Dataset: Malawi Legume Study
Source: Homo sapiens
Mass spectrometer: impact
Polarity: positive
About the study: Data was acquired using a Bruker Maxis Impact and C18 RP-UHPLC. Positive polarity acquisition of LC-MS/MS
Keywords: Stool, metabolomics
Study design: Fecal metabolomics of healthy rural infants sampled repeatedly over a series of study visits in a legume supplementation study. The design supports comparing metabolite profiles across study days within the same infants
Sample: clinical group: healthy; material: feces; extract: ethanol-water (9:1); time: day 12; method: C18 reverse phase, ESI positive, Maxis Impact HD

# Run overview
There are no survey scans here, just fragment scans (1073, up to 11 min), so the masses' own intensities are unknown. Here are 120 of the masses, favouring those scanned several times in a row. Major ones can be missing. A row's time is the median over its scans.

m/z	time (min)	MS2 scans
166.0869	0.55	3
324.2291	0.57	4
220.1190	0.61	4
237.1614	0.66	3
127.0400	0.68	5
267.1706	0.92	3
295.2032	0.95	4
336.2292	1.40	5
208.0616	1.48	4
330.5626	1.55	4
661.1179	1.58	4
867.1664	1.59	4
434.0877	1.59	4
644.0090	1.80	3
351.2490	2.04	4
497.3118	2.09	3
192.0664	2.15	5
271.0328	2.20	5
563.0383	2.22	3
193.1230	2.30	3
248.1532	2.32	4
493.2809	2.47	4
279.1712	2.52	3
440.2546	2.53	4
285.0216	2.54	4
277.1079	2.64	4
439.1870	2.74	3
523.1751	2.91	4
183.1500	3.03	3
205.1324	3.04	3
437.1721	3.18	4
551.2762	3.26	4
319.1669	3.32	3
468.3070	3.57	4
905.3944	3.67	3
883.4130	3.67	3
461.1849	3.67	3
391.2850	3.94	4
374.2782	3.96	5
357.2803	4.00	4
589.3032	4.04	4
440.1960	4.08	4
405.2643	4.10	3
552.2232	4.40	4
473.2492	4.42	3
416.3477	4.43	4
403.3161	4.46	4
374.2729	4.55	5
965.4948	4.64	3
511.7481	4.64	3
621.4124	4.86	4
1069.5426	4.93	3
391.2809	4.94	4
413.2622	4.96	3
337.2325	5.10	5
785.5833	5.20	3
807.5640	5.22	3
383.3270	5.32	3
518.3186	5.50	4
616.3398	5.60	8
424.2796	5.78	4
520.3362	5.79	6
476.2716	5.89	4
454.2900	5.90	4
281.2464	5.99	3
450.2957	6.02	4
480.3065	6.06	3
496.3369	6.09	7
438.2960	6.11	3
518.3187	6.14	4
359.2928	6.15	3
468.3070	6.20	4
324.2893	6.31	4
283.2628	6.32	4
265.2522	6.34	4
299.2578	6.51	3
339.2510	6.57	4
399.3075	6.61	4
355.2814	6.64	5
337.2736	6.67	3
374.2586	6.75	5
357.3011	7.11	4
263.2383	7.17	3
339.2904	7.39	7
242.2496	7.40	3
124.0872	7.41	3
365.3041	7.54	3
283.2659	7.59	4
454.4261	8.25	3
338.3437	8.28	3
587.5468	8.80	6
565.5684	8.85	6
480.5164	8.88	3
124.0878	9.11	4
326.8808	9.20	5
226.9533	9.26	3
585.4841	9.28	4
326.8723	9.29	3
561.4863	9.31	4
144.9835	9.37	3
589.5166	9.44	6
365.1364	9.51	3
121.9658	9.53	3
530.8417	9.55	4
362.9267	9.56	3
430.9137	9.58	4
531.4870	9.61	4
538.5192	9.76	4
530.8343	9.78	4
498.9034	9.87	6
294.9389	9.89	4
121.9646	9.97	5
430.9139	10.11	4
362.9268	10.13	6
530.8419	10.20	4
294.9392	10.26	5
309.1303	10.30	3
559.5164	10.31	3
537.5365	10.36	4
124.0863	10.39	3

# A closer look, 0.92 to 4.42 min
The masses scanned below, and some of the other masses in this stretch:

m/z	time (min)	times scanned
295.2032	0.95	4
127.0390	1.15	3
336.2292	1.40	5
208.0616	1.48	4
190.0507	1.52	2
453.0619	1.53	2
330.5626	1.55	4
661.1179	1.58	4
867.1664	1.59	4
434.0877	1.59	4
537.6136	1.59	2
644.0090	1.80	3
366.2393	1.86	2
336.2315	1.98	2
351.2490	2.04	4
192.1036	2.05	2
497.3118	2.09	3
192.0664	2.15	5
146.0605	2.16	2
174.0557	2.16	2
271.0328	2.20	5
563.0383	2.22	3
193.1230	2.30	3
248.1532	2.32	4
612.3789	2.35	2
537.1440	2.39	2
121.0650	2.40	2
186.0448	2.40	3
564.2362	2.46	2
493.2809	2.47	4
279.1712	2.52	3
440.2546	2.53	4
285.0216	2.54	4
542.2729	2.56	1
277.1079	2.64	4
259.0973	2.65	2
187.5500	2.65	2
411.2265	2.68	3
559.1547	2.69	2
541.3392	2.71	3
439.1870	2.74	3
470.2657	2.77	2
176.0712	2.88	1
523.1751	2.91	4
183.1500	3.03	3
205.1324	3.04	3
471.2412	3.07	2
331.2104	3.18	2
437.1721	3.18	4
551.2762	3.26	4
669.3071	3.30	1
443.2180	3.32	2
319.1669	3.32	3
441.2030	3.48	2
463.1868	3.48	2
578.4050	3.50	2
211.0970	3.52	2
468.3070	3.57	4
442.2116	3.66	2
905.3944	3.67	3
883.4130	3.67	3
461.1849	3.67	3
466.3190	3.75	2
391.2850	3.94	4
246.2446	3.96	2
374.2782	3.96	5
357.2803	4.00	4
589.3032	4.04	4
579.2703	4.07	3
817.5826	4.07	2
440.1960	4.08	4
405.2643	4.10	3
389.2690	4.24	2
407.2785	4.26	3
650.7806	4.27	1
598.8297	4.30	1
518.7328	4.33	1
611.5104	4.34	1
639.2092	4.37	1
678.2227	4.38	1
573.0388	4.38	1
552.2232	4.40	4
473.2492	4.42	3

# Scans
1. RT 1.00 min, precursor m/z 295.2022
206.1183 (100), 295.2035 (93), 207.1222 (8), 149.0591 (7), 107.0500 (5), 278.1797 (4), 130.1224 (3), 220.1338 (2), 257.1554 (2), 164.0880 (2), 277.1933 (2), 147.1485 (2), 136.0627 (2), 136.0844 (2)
Ion C16H27N2O3+, likely [M+H]+ of C16H26N2O3; structure open.
Assigned peaks:
- 295.2035 precursor
- 206.1183 C12H16NO2+ loss of C4H11NO
- 149.0591 C9H9O2+ loss of C7H18N2O
- 107.0500 C7H7O+ loss of C9H20N2O2
Candidates for C16H26N2O3 [M+H]+, with the chance of each:
- O=C(CCc1ccc(O)cc1)NCCCNCCCCO (in silico) (20%)
- not listed (80%)

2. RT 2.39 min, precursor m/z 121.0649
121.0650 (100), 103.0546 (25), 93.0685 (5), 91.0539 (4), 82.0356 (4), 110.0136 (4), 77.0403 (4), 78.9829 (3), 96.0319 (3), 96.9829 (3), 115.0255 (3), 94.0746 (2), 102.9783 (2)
Ion formula C8H9O+; adduct and structure open.
Assigned peaks:
- 121.0650 precursor
- 103.0546 C8H7+ loss of H2O
- 91.0539 C7H7+ loss of CH2O

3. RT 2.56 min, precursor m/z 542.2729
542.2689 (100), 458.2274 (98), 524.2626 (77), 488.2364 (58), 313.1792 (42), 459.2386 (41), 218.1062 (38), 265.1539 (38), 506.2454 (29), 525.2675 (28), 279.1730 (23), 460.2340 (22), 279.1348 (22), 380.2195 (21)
C27H34F2N7O3+ fits the precursor's mass; [M+H]+ of C27H33F2N7O3. Structure not assigned.
Assigned peaks:
- 542.2689 precursor
- 524.2626 C27H32F2N7O2+ loss of H2O
- 506.2454 C27H30F2N7O+ loss of 2 H2O
- 488.2364 C27H28F2N7+ loss of 3 H2O
- 265.1539 C14H21N2O3+

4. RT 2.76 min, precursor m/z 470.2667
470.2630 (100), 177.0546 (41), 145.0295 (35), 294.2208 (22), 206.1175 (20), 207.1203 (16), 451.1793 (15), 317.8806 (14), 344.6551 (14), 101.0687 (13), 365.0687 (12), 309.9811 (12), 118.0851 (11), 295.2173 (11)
Ion formula C26H36N3O5+; adduct and structure open. A better scan would help confirm this.

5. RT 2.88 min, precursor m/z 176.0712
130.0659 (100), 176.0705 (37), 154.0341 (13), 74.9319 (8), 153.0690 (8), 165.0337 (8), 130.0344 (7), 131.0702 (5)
Ion C10H10NO2+, likely [M+H]+ of C10H9NO2; structure open.
Assigned peaks:
- 176.0705 precursor
- 130.0659 C9H8N+ loss of CH2O2
Candidates for C10H9NO2 [M+H]+, with the chance of each:
- Indole-3-acetic acid, O=C(O)Cc1c[nH]c2ccccc12 (15%)
- 2-(1H-isoindol-1-yl)acetic acid, O=C(O)CC1N=Cc2ccccc21 (3%)
- not listed (82%)

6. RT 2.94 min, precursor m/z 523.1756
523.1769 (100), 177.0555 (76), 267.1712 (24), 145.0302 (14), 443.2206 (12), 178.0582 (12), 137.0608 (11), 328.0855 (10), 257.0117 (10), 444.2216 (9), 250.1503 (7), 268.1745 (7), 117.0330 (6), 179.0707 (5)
Ion C24H31N2O9S+, likely [M+H]+ of C24H30N2O9S; structure open. A better scan would help confirm this.
Assigned peaks:
- 523.1769 precursor
- 443.2206 C24H31N2O6+ loss of SO3
- 328.0855 C14H18NO6S+ loss of C10H13NO3
- 267.1712 C14H23N2O3+
- 257.0117 C10H9O6S+
- 179.0707 C10H11O3+
- 177.0555 C10H9O3+
- 137.0608 C8H9O2+
- 117.0330 C8H5O+
Candidates for C24H30N2O9S [M+H]+, with the chance of each:
- COc1cc(CCC(=O)NCCCCNC(=O)C=Cc2ccc(OS(=O)(=O)O)c(OC)c2)ccc1O (in silico) (17%)
- not listed (83%)

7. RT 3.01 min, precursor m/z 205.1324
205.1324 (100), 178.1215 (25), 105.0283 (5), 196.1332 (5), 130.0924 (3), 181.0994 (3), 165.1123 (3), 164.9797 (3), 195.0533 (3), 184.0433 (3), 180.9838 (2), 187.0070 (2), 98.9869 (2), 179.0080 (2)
Ion formula C10H18N2NaO+; adduct and structure open. A better scan would help confirm this.
Assigned peaks:
- 205.1324 precursor
- 178.1215 C9H17NNaO+ loss of HCN

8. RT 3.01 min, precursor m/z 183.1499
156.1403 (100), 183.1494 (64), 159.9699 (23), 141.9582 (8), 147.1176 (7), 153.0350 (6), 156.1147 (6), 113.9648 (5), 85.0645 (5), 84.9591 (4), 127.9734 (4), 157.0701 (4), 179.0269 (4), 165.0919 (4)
Ion formula C10H19N2O+; adduct and structure open. A better scan would help confirm this. Some main peaks are unassigned, so the spectrum may be mixed.

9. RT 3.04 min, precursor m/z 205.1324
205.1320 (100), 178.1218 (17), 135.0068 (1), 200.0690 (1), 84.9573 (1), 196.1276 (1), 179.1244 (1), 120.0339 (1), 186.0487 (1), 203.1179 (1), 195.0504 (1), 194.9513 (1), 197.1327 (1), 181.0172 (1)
Ion formula C10H18N2NaO+; adduct and structure open. A better scan would help confirm this.

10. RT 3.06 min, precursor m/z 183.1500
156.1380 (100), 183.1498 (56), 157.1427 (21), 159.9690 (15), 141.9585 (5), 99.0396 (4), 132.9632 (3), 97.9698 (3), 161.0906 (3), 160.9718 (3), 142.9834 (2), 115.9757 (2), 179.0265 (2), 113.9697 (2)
Ion C10H19N2O+, likely [M+H]+ of C10H18N2O; structure open. A better scan would help confirm this.
Assigned peaks:
- 183.1498 precursor
- 156.1380 C9H18NO+ loss of HCN

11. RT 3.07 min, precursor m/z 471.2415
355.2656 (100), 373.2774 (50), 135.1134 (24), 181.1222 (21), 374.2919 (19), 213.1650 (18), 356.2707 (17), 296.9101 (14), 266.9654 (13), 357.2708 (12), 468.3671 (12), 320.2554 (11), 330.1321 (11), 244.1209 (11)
Tentative composition C24H39O7S+.

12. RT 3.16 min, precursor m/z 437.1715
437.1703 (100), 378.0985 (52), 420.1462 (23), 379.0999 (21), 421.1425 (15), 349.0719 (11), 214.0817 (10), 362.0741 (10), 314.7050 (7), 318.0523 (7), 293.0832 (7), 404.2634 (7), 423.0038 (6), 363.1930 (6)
Tentative composition C24H25N2O6+. A better scan would help confirm this.
Assigned peaks:
- 437.1703 precursor
- 421.1425 C23H21N2O6+ loss of CH4
- 420.1462 C24H22NO6+ loss of NH3
- 378.0985 C21H16NO6+ loss of C3H9N
- 349.0719 C20H13O6+ loss of C4H12N2

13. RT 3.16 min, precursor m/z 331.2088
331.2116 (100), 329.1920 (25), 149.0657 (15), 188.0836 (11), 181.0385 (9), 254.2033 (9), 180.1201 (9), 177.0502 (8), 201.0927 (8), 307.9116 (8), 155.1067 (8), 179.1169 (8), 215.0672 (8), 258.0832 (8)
Formula: undetermined. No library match.

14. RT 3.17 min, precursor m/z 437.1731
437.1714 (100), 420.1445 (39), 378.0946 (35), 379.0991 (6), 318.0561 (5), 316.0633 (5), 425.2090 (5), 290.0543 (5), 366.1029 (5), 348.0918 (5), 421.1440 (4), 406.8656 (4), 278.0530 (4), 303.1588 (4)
Tentative composition C24H25N2O6+. A better scan would help confirm this.
Assigned peaks:
- 437.1714 precursor
- 420.1445 C24H22NO6+ loss of NH3
- 378.0946 C21H16NO6+ loss of C3H9N

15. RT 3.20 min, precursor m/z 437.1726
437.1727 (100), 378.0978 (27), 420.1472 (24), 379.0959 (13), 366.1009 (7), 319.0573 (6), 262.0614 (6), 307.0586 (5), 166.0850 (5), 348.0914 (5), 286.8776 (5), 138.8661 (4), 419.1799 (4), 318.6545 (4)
Tentative composition C24H25N2O6+. A better scan would help confirm this.

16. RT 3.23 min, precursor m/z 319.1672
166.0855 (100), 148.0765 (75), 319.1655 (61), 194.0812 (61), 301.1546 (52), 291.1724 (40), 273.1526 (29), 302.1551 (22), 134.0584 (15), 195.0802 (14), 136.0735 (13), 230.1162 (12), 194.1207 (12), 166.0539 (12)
Ion C17H23N2O4+, likely [M+H]+ of C17H22N2O4; structure open. A better scan would help confirm this.
Assigned peaks:
- 301.1546 C17H21N2O3+ loss of H2O
- 291.1724 C16H23N2O3+ loss of CO
- 230.1162 C14H16NO2+ loss of C3H7NO2
- 195.0802 C14H11O+
- 194.0812 C10H12NO3+ loss of C7H11NO
- 166.0855 C9H12NO2+ loss of C8H11NO2
- 148.0765 C9H10NO+ loss of C8H13NO3

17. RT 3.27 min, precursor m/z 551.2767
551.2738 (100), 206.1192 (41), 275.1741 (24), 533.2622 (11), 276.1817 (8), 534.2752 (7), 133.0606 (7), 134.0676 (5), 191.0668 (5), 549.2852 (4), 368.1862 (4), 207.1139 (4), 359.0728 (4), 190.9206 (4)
Candidate ion formulas, none certain: C31H39N2O7+ 0.26. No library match.

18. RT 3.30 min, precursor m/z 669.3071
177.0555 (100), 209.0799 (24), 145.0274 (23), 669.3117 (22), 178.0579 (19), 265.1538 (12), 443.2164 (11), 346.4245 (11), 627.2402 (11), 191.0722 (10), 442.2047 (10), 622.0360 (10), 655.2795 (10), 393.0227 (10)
Formula: undetermined. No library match.

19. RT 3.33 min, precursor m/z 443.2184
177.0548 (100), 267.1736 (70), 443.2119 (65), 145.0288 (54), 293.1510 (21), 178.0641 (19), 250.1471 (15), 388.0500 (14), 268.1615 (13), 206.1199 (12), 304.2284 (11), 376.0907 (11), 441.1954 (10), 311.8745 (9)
Candidate ion formulas, none certain: C24H31N2O6+ 0.30. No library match.

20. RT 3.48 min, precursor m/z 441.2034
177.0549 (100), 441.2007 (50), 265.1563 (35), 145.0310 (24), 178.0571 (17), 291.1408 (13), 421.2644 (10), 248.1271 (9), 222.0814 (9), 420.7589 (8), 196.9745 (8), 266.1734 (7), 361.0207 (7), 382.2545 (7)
[M+H]+ of C24H28N2O6; probably Diferuloyl putrescine, COc1cc(C=CC(=O)NCCCCNC(=O)C=Cc2ccc(O)c(OC)c2)ccc1O or a near isomer.
Assigned peaks:
- 441.2007 precursor
- 266.1734 C15H24NO3+ loss of C9H5NO3
- 265.1563 C14H21N2O3+ loss of C10H8O3
- 248.1271 C14H18NO3+ loss of C10H11NO3
- 177.0549 C10H9O3+
Candidates for C24H28N2O6 [M+H]+, with the chance of each:
- Diferuloyl putrescine, COc1cc(C=CC(=O)NCCCCNC(=O)C=Cc2ccc(O)c(OC)c2)ccc1O (45%)
- COc1ccc(C=CC(=O)NCCCCNC(=O)C=Cc2ccc(OC)c(O)c2)cc1O (11%)
- COc1cc(C=CC(=O)N(CCCCN)C(=O)C=Cc2ccc(O)c(OC)c2)ccc1O (5%)
- not listed (39%)

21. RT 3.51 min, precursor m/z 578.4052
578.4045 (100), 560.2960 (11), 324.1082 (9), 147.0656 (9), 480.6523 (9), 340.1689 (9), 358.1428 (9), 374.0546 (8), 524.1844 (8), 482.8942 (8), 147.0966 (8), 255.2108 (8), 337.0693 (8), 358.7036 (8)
Tentative composition C33H56NO7+. A better scan would help confirm this.

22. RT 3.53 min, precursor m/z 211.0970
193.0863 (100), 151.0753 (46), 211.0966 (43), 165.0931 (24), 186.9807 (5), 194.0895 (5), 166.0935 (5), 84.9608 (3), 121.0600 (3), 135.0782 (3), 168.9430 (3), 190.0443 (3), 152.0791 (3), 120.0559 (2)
Neutral losses: H2O to 193.0863, C2H4O2 to 151.0753. Candidate ion formulas, none certain: C11H15O4+ 0.94. The first would be C11H14O4 as [M+H]+. If C11H15O4+: fragment formulas: 193.0863 C11H13O3+, 151.0753 C9H11O2+. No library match.

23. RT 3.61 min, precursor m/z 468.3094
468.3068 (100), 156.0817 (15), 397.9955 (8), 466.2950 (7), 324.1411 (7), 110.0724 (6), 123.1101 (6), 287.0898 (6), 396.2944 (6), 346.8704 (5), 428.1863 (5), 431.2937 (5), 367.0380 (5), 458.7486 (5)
Tentative composition C29H42NO4+. A better scan would help confirm this.

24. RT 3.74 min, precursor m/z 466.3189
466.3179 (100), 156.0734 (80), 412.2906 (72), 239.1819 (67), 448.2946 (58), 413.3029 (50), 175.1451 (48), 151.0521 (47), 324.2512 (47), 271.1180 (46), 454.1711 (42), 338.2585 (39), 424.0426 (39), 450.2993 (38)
Ion formula C26H44NO6+; adduct and structure open. A better scan would help confirm this. Some main peaks are unassigned, so the spectrum may be mixed.

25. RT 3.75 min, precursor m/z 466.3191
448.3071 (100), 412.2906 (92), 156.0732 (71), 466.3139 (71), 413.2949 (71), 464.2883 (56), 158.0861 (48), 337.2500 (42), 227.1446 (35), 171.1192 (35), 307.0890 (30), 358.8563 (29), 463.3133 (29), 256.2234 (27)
Tentative composition C26H44NO6+. Some main peaks are unassigned, so the spectrum may be mixed.

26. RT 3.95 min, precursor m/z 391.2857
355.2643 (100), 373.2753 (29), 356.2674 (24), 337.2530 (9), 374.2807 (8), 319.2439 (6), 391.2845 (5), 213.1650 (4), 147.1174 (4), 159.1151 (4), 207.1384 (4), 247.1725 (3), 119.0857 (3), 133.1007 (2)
[M+H-H2O]+ of C24H40O5; probably cholic acid, CC(CCC(=O)O)C1CCC2C3C(O)CC4CC(O)CCC4(C)C3CC(O)C12C or a near isomer. Class: Steroids and steroid derivatives.
Assigned peaks:
- 391.2845 precursor
- 373.2753 C24H37O3+ loss of H2O
- 355.2643 C24H35O2+ loss of 2 H2O
- 337.2530 C24H33O+ loss of 3 H2O
- 319.2439 C24H31+
- 213.1650 C16H21+ loss of C8H18O4
Candidates, with the chance of each:
- cholic acid, CC(CCC(=O)O)C1CCC2C3C(O)CC4CC(O)CCC4(C)C3CC(O)C12C as [M+H-H2O]+ (36%)
- CC(CCC(=O)O)C1CCC2C3CCC4CC(O)CCC4(C)C34OC4CC12C as [M+H]+ (4%)
- 3beta-Hydroxy-11-oxo-5beta-cholan-24-oic Acid, CC(CCC(=O)O)C1CCC2C3CCC4CC(O)CCC4(C)C3C(=O)CC12C as [M+H]+ (4%)
- CC(CCC(=O)O)C1CCC2C3C(O)CC4CC(O)CCC4(C)C3C(O)CC12C as [M+H-H2O]+ (4%)
- 3alpha,12alpha,15alpha-Trihydroxy-5beta-cholan-24-oic Acid, CC(CCC(=O)O)C1CC(O)C2C3CCC4CC(O)CCC4(C)C3CC(O)C12C as [M+H-H2O]+ (4%)
- not listed (48%)

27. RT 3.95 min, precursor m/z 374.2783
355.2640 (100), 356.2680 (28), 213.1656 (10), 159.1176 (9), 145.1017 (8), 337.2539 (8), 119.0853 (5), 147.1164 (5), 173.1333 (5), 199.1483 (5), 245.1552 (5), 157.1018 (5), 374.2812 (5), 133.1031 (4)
Candidate ion formulas, none certain: C22H36N3O2+ 0.76. The first would be C22H35N3O2 as [M+H]+. If C22H36N3O2+: fragments: 245.1552 C16H21O2+, 213.1656 C16H21+, 199.1483 C15H19+, 173.1333 C13H17+, 159.1176 C12H15+, 157.1018 C12H13+, 147.1164 C11H15+, 145.1017 C11H13+, 119.0853 C9H11+. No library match.

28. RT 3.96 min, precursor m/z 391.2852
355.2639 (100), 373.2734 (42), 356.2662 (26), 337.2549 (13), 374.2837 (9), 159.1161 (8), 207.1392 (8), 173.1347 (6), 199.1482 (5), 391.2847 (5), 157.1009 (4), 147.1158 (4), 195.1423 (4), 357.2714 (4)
[M+H-H2O]+ of C24H40O5; probably cholic acid, CC(CCC(=O)O)C1CCC2C3C(O)CC4CC(O)CCC4(C)C3CC(O)C12C or a near isomer.
Assigned peaks:
- 391.2847 precursor
- 373.2734 C24H37O3+ loss of H2O
- 355.2639 C24H35O2+ loss of 2 H2O
- 337.2549 C24H33O+ loss of 3 H2O
- 207.1392 C13H19O2+ loss of C11H20O2
- 199.1482 C15H19+ loss of C9H20O4
- 159.1161 C12H15+
- 157.1009 C12H13+
- 147.1158 C11H15+
Candidates, with the chance of each:
- cholic acid, CC(CCC(=O)O)C1CCC2C3C(O)CC4CC(O)CCC4(C)C3CC(O)C12C as [M+H-H2O]+ (35%)
- CC(CCC(=O)O)C1CCC2C3CCC4CC(O)CCC4(C)C34OC4CC12C as [M+H]+ (4%)
- 3beta-Hydroxy-11-oxo-5beta-cholan-24-oic Acid, CC(CCC(=O)O)C1CCC2C3CCC4CC(O)CCC4(C)C3C(=O)CC12C as [M+H]+ (4%)
- CC(CCC(=O)O)C1CCC2C3C(O)CC4CC(O)CCC4(C)C3C(O)CC12C as [M+H-H2O]+ (4%)
- 3alpha,12alpha,15alpha-Trihydroxy-5beta-cholan-24-oic Acid, CC(CCC(=O)O)C1CC(O)C2C3CCC4CC(O)CCC4(C)C3CC(O)C12C as [M+H-H2O]+ (4%)
- not listed (49%)

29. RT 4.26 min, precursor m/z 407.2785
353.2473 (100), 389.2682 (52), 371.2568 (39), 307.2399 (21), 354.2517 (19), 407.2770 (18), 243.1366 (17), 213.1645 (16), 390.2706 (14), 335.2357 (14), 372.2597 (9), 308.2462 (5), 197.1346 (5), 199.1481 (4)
Formula C24H38O5, ion [M+H]+. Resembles 3-alpha-7-beta-12-keto (CC(CCC(=O)O)C1CCC2C3C(O)CC4CC(O)CCC4(C)C3CC(=O)C12C) but not peak for peak; possibly an isomer. Alternative with the same formula: 7-Ketodeoxycholic acid (CC(CCC(=O)O)C1CCC2C3C(=O)CC4CC(O)CCC4(C)C3CC(O)C12C).
Assigned peaks:
- 407.2770 precursor
- 389.2682 C24H37O4+ loss of H2O
- 353.2473 C24H33O2+ loss of 3 H2O
- 307.2399 C23H31+
- 213.1645 C16H21+ loss of C8H18O5
- 199.1481 C15H19+

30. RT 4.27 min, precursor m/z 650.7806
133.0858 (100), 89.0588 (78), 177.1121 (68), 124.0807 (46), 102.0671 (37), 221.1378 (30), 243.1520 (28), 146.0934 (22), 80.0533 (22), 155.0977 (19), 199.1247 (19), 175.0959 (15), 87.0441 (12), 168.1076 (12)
Low-mass fragments fit 89.0588 C4H9O2+, 87.0441 C4H7O2+. Formula: undetermined. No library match.

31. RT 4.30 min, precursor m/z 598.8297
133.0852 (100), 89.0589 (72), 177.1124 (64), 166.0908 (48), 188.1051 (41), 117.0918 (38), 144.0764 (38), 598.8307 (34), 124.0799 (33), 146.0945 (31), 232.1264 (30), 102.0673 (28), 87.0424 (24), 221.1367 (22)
Low-mass fragments fit 117.0918 C6H13O2+, 89.0589 C4H9O2+. Formula: undetermined. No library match.

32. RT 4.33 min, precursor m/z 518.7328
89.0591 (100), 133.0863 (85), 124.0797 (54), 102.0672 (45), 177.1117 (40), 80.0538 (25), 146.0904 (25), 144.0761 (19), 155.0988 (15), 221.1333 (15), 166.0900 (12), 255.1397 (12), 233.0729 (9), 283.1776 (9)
Low-mass fragments fit 144.0761 C5H10N3O2+, 89.0591 C4H9O2+. Formula: undetermined. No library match.

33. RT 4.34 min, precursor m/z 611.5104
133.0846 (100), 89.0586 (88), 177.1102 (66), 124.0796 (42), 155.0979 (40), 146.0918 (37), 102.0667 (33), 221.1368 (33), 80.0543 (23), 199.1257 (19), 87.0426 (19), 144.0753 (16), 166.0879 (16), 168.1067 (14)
Low-mass fragments fit 146.0918 C5H12N3O2+, 89.0586 C4H9O2+. Formula: undetermined. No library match.

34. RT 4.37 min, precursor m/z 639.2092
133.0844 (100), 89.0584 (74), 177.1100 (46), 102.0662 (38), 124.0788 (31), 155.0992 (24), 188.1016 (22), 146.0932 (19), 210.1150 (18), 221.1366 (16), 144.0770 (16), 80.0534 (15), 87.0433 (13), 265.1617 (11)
Low-mass fragments fit 87.0433 C4H7O2+. Formula: undetermined. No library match.

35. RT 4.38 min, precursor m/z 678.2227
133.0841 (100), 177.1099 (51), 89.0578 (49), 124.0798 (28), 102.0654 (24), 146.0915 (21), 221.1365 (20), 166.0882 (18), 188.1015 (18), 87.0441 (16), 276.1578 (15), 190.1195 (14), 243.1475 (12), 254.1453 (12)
Low-mass fragments fit 146.0915 C5H12N3O2+, 102.0654 C3H8N3O+, 87.0441 C4H7O2+. Formula: undetermined. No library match.

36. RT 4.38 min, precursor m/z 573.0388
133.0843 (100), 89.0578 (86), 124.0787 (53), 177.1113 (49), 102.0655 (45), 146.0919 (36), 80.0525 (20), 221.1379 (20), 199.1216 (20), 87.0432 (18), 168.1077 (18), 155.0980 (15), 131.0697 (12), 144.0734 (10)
Low-mass fragments fit 102.0655 C3H8N3O+, 87.0432 C4H7O2+. Formula: undetermined. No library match.

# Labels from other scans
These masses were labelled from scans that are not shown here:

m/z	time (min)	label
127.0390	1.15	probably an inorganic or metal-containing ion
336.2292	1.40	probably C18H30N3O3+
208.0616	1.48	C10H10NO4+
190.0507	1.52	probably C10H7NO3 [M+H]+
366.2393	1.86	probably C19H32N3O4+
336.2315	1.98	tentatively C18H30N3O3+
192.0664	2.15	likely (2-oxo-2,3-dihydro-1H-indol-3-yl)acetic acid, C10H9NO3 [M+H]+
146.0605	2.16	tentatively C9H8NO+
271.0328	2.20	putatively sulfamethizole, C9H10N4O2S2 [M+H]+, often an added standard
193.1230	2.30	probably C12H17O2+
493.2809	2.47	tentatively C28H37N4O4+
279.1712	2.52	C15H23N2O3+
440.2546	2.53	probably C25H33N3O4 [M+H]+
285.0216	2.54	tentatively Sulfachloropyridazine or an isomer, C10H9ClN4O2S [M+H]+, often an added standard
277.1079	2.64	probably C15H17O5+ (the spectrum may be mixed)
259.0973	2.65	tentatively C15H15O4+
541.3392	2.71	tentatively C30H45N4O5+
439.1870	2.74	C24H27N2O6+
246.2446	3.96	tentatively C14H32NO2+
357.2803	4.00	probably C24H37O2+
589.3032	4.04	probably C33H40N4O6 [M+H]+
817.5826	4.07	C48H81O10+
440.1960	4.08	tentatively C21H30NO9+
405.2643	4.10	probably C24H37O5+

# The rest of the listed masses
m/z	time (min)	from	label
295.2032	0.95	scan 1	probably C16H26N2O3 [M+H]+
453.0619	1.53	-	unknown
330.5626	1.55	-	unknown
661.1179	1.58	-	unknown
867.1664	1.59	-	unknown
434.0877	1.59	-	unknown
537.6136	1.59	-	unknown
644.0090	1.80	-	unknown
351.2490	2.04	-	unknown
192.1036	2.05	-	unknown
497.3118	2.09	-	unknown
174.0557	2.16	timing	probably [M+H-H2O]+ of the molecule that gives 192.0664 (likely (2-oxo-2,3-dihydro-1H-indol-3-yl)acetic acid)
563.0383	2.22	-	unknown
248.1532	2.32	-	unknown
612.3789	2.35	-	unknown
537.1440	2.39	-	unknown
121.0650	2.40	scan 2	C8H9O+
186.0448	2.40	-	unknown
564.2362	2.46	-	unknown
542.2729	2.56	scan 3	probably C27H33F2N7O3 [M+H]+
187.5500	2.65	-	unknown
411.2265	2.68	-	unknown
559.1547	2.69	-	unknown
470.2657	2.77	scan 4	probably C26H36N3O5+
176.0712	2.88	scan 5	probably C10H9NO2 [M+H]+
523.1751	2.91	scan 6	probably C24H30N2O9S [M+H]+
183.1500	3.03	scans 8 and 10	probably C10H18N2O [M+H]+
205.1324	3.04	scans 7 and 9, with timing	probably [M+Na]+ of the molecule that gives 183.1500 (C10H18N2O)
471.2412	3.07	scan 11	tentatively C24H39O7S+
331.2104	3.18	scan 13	unknown
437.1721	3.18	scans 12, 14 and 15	tentatively C24H25N2O6+
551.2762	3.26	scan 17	unknown
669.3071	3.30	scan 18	unknown
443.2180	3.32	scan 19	unknown
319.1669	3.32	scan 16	probably C17H22N2O4 [M+H]+
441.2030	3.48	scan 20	likely Diferuloyl putrescine or an isomer, C24H28N2O6 [M+H]+
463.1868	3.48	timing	probably [M+Na]+ of the molecule that gives 441.2030 (likely Diferuloyl putrescine or an isomer)
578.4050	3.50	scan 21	tentatively C33H56NO7+
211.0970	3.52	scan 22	unknown
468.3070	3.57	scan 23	tentatively C29H42NO4+
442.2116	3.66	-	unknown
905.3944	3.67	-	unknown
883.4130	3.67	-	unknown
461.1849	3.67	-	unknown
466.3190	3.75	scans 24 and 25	probably C26H44NO6+ (the spectrum may be mixed)
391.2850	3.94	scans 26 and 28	likely cholic acid or an isomer, C24H40O5 [M+H-H2O]+
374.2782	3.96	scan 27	unknown
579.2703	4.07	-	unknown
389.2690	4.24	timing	probably [M+H-H2O]+ of the molecule that gives 407.2785 (tentatively 3-alpha-7-beta-12-keto or an isomer)
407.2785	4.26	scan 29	tentatively 3-alpha-7-beta-12-keto or an isomer, C24H38O5 [M+H]+
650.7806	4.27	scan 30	unknown
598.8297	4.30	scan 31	unknown
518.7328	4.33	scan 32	unknown
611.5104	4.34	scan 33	unknown
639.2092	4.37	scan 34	unknown
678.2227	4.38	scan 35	unknown
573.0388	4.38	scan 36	unknown
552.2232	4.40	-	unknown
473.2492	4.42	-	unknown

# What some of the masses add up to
- At 2.15 min, 2 masses probably come from one molecule, likely (2-oxo-2,3-dihydro-1H-indol-3-yl)acetic acid (C10H9NO3): 192.0664 [M+H]+ and 174.0557 [M+H-H2O]+.
- At 3.03 min, 2 masses probably come from one molecule, C10H18N2O: 183.1500 [M+H]+ and 205.1324 [M+Na]+.
- At 3.48 min, 2 masses probably come from one molecule, likely Diferuloyl putrescine or an isomer (C24H28N2O6): 441.2030 [M+H]+ and 463.1868 [M+Na]+.
- At 4.26 min, 2 masses probably come from one molecule, tentatively 3-alpha-7-beta-12-keto or an isomer (C24H38O5): 407.2785 [M+H]+ and 389.2690 [M+H-H2O]+.